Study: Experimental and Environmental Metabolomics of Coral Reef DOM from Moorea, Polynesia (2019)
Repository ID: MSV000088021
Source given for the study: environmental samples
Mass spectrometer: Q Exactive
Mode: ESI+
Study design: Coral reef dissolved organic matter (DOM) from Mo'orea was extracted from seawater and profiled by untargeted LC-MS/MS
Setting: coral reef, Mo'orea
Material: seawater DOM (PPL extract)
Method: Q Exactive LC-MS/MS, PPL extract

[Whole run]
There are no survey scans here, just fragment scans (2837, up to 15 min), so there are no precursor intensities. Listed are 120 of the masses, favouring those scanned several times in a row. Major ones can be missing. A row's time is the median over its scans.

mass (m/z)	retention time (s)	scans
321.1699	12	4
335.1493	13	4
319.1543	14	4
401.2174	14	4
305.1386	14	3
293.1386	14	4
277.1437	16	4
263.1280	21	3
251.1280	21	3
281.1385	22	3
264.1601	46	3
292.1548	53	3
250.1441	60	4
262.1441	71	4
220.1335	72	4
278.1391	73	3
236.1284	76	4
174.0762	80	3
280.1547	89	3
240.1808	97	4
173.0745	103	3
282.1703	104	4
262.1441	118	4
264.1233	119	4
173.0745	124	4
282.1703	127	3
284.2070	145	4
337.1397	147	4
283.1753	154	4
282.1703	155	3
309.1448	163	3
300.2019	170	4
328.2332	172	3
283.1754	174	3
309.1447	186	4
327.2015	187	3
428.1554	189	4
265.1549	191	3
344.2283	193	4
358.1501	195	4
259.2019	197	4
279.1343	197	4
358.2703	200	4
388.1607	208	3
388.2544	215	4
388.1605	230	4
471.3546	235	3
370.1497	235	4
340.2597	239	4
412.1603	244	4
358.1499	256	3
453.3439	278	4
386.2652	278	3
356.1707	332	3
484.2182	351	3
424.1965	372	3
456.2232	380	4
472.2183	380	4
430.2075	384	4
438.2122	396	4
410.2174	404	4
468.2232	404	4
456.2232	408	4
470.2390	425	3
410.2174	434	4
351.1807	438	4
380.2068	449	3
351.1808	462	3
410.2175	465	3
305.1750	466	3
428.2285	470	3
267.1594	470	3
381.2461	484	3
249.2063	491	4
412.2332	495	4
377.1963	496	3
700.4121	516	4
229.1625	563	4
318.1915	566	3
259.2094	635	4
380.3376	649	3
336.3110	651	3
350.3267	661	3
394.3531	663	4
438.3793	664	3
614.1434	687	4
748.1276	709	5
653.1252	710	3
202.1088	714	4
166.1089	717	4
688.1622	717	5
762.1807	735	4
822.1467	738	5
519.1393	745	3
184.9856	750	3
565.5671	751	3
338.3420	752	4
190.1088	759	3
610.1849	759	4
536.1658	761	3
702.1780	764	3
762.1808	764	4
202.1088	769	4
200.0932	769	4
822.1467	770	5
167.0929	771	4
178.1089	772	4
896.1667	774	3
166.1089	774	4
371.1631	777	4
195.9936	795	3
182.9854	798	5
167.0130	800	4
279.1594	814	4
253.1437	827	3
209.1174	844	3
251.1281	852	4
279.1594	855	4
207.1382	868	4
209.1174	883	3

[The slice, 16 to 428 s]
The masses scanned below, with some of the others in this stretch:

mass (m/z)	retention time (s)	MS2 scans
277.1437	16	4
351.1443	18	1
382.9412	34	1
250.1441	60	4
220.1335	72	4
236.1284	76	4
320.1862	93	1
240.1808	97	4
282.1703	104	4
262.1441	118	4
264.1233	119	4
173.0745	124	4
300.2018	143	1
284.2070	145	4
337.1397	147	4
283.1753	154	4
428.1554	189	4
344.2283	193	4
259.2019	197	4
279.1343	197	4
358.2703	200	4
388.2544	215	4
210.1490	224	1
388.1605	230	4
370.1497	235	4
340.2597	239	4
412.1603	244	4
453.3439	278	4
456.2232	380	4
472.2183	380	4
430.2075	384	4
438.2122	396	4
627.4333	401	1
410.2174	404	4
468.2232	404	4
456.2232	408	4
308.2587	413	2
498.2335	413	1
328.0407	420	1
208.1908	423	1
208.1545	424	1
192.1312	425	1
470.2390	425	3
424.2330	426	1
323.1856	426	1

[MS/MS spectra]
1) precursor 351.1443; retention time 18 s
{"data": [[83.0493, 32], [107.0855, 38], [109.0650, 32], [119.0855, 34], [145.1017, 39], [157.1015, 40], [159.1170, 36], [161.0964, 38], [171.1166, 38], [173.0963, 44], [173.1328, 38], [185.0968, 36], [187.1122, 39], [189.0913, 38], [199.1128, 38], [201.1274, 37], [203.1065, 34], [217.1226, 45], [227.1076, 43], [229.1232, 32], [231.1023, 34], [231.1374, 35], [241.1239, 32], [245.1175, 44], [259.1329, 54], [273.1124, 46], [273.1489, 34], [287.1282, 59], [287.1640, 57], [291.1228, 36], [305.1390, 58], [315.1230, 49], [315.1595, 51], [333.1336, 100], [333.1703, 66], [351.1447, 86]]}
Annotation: Likely formula C18H22O7 ([M+H]+, ion C18H23O7+).
Assigned peaks:
  m/z 83.0493 C5H7O+
  m/z 107.0855 C8H11+
  m/z 109.0650 C7H9O+
  m/z 119.0855 C9H11+
  m/z 145.1017 C11H13+
  m/z 157.1015 C12H13+
  m/z 159.1170 C12H15+
  m/z 161.0964 C11H13O+
  m/z 171.1166 C13H15+
  m/z 173.0963 C12H13O+
  m/z 173.1328 C13H17+
  m/z 185.0968 C13H13O+
  m/z 187.1122 C13H15O+
  m/z 189.0913 C12H13O2+
  m/z 199.1128 C14H15O+
  m/z 201.1274 C14H17O+
  m/z 203.1065 C13H15O2+
  m/z 217.1226 C14H17O2+
  m/z 227.1076 C15H15O2+
  m/z 229.1232 C15H17O2+
  m/z 231.1023 C14H15O3+
  m/z 231.1374 C15H19O2+
  m/z 245.1175 C15H17O3+
  m/z 259.1329 C16H19O3+ (loss of C2H4O4)
  m/z 273.1124 C16H17O4+ (loss of C2H6O3)
  m/z 273.1489 C17H21O3+ (loss of CH2O4)
  m/z 287.1282 C17H19O4+ (loss of CH2O2 + H2O)
  m/z 291.1228 C16H19O5+ (loss of C2H4O2)
  m/z 305.1390 C17H21O5+ (loss of CH2O2)
  m/z 315.1230 C18H19O5+ (loss of 2 H2O)
  m/z 333.1336 C18H21O6+ (loss of H2O)
  m/z 351.1447 C18H23O7+ precursor

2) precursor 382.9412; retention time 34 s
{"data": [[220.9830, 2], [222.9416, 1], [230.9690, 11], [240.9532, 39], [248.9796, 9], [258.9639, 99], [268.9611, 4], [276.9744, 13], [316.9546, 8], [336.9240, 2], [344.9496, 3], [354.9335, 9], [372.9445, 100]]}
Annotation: Likely inorganic or metal-containing ion.

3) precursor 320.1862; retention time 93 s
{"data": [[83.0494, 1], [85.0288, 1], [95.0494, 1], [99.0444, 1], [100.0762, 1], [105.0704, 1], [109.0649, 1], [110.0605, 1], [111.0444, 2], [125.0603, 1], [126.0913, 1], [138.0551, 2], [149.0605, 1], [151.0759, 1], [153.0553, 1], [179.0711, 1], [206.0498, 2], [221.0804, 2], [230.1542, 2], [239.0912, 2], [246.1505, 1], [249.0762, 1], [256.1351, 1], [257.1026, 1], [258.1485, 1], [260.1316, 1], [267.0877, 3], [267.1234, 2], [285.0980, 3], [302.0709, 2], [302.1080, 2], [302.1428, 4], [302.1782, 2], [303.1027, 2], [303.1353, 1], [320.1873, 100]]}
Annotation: Tentative composition C18H26NO4+. This scan alone may not settle the call.

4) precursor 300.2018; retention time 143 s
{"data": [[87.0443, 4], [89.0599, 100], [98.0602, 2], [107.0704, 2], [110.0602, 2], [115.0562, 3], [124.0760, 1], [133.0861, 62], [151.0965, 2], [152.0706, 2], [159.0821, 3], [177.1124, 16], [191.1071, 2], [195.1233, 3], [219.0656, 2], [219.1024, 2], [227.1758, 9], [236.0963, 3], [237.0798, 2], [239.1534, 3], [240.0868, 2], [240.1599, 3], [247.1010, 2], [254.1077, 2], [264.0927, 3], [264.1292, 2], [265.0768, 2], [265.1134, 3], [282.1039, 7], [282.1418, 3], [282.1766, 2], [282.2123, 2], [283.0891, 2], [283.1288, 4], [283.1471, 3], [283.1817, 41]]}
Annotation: Tentatively Hexaethylene glycol, OCCOCCOCCOCCOCCOCCO (C12H26O7, [M+NH4]+). This scan alone may not settle the call.
Assigned peaks:
  m/z 89.0599 C4H9O2+
  m/z 133.0861 C6H13O3+
Structure candidates for C12H26O7 [M+NH4]+, most likely first:
  Hexaethylene glycol, OCCOCCOCCOCCOCCOCCO (52%)
  something else (48%)

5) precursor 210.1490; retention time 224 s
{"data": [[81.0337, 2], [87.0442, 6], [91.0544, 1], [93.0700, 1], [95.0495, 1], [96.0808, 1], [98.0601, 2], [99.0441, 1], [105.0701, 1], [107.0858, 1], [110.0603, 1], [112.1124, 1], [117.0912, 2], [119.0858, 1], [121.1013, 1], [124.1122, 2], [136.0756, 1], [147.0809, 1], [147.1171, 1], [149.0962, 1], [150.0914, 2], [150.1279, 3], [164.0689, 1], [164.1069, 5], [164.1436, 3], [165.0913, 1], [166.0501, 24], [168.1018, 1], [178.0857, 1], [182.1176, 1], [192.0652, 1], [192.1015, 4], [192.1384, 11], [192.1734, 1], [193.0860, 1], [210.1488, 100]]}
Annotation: Composition C12H20NO2+; not identified further.

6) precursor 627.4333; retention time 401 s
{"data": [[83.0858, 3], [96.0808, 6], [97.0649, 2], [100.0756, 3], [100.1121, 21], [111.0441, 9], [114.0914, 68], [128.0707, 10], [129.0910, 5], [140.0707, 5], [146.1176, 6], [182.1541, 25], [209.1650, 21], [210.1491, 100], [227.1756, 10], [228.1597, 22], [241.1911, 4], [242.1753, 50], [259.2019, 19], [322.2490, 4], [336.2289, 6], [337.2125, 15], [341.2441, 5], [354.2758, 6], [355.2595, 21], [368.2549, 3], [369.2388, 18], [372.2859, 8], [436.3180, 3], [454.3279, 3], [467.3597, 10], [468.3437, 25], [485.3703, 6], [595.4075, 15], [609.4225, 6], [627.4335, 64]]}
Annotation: Tentatively COC(=O)CCCCCNC(=O)CCCCCNC(=O)CCCCCNC(=O)CCCCCNC(=O)CCCCC(=O)OC (C32H58N4O8, [M+H]+). Likely class: Fatty Acyls.
Assigned peaks:
  m/z 96.0808 C6H10N+
  m/z 100.1121 C6H14N+
  m/z 111.0441 C6H7O2+
  m/z 114.0914 C6H12NO+
  m/z 128.0707 C6H10NO2+
  m/z 129.0910 C7H13O2+
  m/z 140.0707 C7H10NO2+
  m/z 146.1176 C7H16NO2+
  m/z 182.1541 C11H20NO+
  m/z 209.1650 C12H21N2O+
  m/z 210.1491 C12H20NO2+
  m/z 227.1756 C12H23N2O2+
  m/z 228.1597 C12H22NO3+
  m/z 242.1753 C13H24NO3+
  m/z 259.2019 C13H27N2O3+
  m/z 336.2289 C18H30N3O3+
  m/z 337.2125 C18H29N2O4+
  m/z 341.2441 C18H33N2O4+
  m/z 354.2758 C19H36N3O3+
  m/z 355.2595 C19H35N2O4+
  m/z 369.2388 C19H33N2O5+
  m/z 372.2859 C19H38N3O4+
  m/z 468.3437 C25H46N3O5+
  m/z 485.3703 C25H49N4O5+
  m/z 595.4075 C31H55N4O7+ (loss of CH4O)
  m/z 609.4225 C32H57N4O7+ (loss of H2O)
  m/z 627.4335 C32H59N4O8+ precursor
Structure candidates for C32H58N4O8 [M+H]+, most likely first:
  COC(=O)CCCCCNC(=O)CCCCCNC(=O)CCCCCNC(=O)CCCCCNC(=O)CCCCC(=O)OC (53%)
  something else (47%)

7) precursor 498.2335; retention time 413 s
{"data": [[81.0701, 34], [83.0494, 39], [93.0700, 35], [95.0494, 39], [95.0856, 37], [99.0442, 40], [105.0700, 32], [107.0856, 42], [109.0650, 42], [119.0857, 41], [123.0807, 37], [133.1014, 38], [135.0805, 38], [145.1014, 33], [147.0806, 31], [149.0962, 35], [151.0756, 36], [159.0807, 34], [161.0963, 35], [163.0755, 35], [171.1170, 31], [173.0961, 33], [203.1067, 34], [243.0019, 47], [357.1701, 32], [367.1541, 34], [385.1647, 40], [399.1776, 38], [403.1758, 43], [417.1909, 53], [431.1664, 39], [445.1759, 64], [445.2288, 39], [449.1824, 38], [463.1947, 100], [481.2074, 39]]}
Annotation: Composition C24H36NO10+; not identified further.
Assigned peaks:
  m/z 81.0701 C6H9+
  m/z 83.0494 C5H7O+
  m/z 93.0700 C7H9+
  m/z 95.0494 C6H7O+
  m/z 95.0856 C7H11+
  m/z 99.0442 C5H7O2+
  m/z 105.0700 C8H9+
  m/z 107.0856 C8H11+
  m/z 109.0650 C7H9O+
  m/z 119.0857 C9H11+
  m/z 123.0807 C8H11O+
  m/z 133.1014 C10H13+
  m/z 135.0805 C9H11O+
  m/z 145.1014 C11H13+
  m/z 147.0806 C10H11O+
  m/z 149.0962 C10H13O+
  m/z 151.0756 C9H11O2+
  m/z 159.0807 C11H11O+
  m/z 161.0963 C11H13O+
  m/z 163.0755 C10H11O2+
  m/z 171.1170 C13H15+
  m/z 173.0961 C12H13O+
  m/z 203.1067 C13H15O2+
  m/z 243.0019 C8H5NO8+•
  m/z 357.1701 C21H25O5+
  m/z 367.1541 C22H23O5+
  m/z 385.1647 C22H25O6+
  m/z 403.1758 C22H27O7+
  m/z 417.1909 C23H29O7+
  m/z 449.1824 C23H29O9+
  m/z 481.2074 C24H33O10+ (loss of NH3)

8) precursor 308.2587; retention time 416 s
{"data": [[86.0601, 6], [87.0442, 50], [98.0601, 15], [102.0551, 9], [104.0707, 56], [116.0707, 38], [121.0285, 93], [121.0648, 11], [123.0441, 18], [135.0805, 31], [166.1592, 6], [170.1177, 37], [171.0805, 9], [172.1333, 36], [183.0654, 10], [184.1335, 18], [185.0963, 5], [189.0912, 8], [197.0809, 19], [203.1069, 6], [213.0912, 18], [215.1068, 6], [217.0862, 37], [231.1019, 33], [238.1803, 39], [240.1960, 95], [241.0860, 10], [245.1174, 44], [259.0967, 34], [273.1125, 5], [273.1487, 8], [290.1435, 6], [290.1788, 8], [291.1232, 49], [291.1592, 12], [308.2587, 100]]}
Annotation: Tentative composition C19H34NO2+.
Assigned peaks:
  m/z 86.0601 C4H8NO+
  m/z 87.0442 C4H7O2+
  m/z 98.0601 C5H8NO+
  m/z 102.0551 C4H8NO2+
  m/z 104.0707 C4H10NO2+
  m/z 116.0707 C5H10NO2+
  m/z 121.0285 C7H5O2+
  m/z 121.0648 C8H9O+
  m/z 123.0441 C7H7O2+
  m/z 135.0805 C9H11O+
  m/z 166.1592 C11H20N+
  m/z 170.1177 C9H16NO2+
  m/z 172.1333 C9H18NO2+
  m/z 184.1335 C10H18NO2+
  m/z 238.1803 C14H24NO2+ (loss of C5H10)
  m/z 240.1960 C14H26NO2+ (loss of C5H8)
  m/z 308.2587 C19H34NO2+ precursor

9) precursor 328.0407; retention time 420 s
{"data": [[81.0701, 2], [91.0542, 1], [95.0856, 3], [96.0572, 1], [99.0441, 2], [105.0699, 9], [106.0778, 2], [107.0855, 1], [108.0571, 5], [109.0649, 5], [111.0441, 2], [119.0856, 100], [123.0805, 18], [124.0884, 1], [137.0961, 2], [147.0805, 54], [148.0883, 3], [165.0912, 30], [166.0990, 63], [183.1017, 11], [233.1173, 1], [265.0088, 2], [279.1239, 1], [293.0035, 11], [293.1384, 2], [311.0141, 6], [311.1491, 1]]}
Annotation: Mass differences fit H2O + NH3 to 293.0035. By mass alone: 123.0805 C8H11O+, 119.0856 C9H11+, 105.0699 C8H9+. Formula candidates: C14H15ClNO4S+ 0.37.

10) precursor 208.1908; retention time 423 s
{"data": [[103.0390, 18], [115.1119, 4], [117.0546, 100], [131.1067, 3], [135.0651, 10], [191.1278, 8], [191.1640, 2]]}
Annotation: Tentative composition C10H26NO3+. This scan alone may not settle the call. Some main peaks are unassigned, so the spectrum may be mixed.

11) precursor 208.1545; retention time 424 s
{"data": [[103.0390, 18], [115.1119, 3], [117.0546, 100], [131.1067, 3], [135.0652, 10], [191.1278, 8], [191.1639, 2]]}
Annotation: Likely formula C9H18O4 ([M+NH4]+, ion C9H22NO4+). Some main peaks are unassigned, so the spectrum may be mixed.

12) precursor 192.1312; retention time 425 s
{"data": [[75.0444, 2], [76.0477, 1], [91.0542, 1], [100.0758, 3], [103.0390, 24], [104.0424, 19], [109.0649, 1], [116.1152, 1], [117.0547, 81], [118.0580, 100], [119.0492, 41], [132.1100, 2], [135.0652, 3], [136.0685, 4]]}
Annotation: Composition C9H19O4+; not identified further. The selected precursor is its M+1 isotope peak.

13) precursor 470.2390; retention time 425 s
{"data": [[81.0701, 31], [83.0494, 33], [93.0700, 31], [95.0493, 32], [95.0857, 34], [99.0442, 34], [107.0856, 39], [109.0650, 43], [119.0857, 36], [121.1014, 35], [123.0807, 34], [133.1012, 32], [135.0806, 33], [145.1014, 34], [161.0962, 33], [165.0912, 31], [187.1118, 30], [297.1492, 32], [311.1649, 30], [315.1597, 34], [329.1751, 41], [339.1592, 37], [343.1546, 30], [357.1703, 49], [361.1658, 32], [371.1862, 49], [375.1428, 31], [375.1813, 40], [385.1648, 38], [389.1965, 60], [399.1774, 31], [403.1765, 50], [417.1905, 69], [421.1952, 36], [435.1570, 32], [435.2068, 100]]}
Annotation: Likely formula C23H32O9 ([M+NH4]+, ion C23H36NO9+).
Assigned peaks:
  m/z 81.0701 C6H9+
  m/z 83.0494 C5H7O+
  m/z 93.0700 C7H9+
  m/z 95.0493 C6H7O+
  m/z 95.0857 C7H11+
  m/z 99.0442 C5H7O2+
  m/z 107.0856 C8H11+
  m/z 109.0650 C7H9O+
  m/z 119.0857 C9H11+
  m/z 121.1014 C9H13+
  m/z 123.0807 C8H11O+
  m/z 133.1012 C10H13+
  m/z 135.0806 C9H11O+
  m/z 145.1014 C11H13+
  m/z 161.0962 C11H13O+
  m/z 165.0912 C10H13O2+
  m/z 187.1118 C13H15O+
  m/z 311.1649 C20H23O3+
  m/z 329.1751 C20H25O4+
  m/z 339.1592 C21H23O4+
  m/z 343.1546 C20H23O5+
  m/z 357.1703 C21H25O5+
  m/z 361.1658 C20H25O6+
  m/z 371.1862 C22H27O5+
  m/z 375.1428 C20H23O7+
  m/z 375.1813 C21H27O6+
  m/z 385.1648 C22H25O6+
  m/z 389.1965 C22H29O6+
  m/z 403.1765 C22H27O7+
  m/z 417.1905 C23H29O7+ (loss of 2 H2O + NH3)

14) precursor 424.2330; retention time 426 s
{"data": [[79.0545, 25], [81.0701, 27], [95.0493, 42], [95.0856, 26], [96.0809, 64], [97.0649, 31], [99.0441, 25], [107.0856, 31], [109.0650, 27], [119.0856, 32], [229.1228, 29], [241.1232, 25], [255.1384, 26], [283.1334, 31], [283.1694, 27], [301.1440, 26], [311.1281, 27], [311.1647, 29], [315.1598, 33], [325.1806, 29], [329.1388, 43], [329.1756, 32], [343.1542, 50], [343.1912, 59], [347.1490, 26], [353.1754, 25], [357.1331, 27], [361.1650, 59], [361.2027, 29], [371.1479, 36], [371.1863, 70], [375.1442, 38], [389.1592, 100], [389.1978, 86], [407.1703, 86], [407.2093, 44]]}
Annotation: Composition C22H34NO7+; not identified further.
Assigned peaks:
  m/z 79.0545 C6H7+
  m/z 81.0701 C6H9+
  m/z 95.0493 C6H7O+
  m/z 95.0856 C7H11+
  m/z 97.0649 C6H9O+
  m/z 99.0441 C5H7O2+
  m/z 107.0856 C8H11+
  m/z 109.0650 C7H9O+
  m/z 119.0856 C9H11+
  m/z 229.1228 C15H17O2+
  m/z 283.1694 C19H23O2+
  m/z 311.1281 C19H19O4+
  m/z 311.1647 C20H23O3+
  m/z 315.1598 C19H23O4+
  m/z 325.1806 C21H25O3+
  m/z 329.1388 C19H21O5+
  m/z 329.1756 C20H25O4+
  m/z 343.1542 C20H23O5+
  m/z 343.1912 C21H27O4+
  m/z 347.1490 C19H23O6+
  m/z 353.1754 C22H25O4+
  m/z 361.1650 C20H25O6+
  m/z 361.2027 C21H29O5+ (loss of CH5NO2)
  m/z 371.1863 C22H27O5+ (loss of 2 H2O + NH3)
  m/z 389.1978 C22H29O6+ (loss of H2O + NH3)

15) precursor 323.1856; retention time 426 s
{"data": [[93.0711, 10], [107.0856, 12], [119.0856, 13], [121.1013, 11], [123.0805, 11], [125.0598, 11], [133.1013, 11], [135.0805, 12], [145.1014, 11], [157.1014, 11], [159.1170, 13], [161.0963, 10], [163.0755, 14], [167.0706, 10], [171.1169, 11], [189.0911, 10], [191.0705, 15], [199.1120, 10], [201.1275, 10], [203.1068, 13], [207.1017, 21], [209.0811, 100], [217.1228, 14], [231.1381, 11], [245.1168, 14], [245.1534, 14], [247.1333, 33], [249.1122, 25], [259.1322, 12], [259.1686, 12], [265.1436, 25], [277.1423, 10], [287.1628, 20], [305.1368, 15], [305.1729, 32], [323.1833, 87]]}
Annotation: Mass differences fit CH2O2 + H2O to 259.1686. By mass alone: 171.1169 C13H15+, 159.1170 C12H15+, 157.1014 C12H13+, 145.1014 C11H13+, 135.0805 C9H11O+, 133.1013 C10H13+, 125.0598 C7H9O2+, 123.0805 C8H11O+, 121.1013 C9H13+, 119.0856 C9H11+, 107.0856 C8H11+.

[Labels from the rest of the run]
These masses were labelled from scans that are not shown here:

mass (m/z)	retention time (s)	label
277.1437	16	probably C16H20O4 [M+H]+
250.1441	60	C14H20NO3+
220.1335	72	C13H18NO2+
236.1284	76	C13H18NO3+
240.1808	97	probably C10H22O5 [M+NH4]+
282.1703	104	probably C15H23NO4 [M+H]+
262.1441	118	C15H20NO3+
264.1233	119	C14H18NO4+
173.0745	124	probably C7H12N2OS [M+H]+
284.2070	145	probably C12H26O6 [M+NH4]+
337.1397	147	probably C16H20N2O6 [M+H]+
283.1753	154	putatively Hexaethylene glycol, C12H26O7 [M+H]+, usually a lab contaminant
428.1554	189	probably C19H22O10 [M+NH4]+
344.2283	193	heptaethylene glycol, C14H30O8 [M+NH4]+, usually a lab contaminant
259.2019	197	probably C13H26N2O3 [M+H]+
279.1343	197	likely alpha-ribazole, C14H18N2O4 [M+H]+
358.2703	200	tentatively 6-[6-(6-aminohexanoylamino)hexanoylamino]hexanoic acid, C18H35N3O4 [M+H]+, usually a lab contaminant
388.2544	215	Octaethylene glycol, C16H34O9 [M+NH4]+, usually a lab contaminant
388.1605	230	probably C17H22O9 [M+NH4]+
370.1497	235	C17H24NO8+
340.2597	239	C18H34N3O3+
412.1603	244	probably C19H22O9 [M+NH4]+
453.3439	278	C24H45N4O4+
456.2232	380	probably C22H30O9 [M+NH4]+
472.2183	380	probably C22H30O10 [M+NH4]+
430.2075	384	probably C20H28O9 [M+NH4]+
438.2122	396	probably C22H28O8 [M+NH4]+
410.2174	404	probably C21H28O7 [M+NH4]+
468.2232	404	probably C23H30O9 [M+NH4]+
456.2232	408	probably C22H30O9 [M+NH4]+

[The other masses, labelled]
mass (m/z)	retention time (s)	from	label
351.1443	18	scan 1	probably C18H22O7 [M+H]+
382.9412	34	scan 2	probably an inorganic or metal-containing ion
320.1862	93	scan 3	tentatively C18H26NO4+
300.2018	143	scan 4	tentatively Hexaethylene glycol, C12H26O7 [M+NH4]+, usually a lab contaminant
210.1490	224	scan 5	probably C12H20NO2+
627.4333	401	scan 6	tentatively COC(=O)CCCCCNC(=O)CCCCCNC(=O)CCCCCNC(=O)CCCCCNC(=O)CCCCC(=O)OC, C32H58N4O8 [M+H]+, usually a lab contaminant
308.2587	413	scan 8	tentatively C19H34NO2+
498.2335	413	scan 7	C24H36NO10+
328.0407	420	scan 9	no label
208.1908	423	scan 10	tentatively C10H26NO3+ (the spectrum may be mixed)
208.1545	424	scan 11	probably C9H18O4 [M+NH4]+ (the spectrum may be mixed)
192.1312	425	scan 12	perhaps an isotope peak of C9H19O4+
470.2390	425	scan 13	probably C23H32O9 [M+NH4]+
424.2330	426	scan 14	C22H34NO7+
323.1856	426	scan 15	no label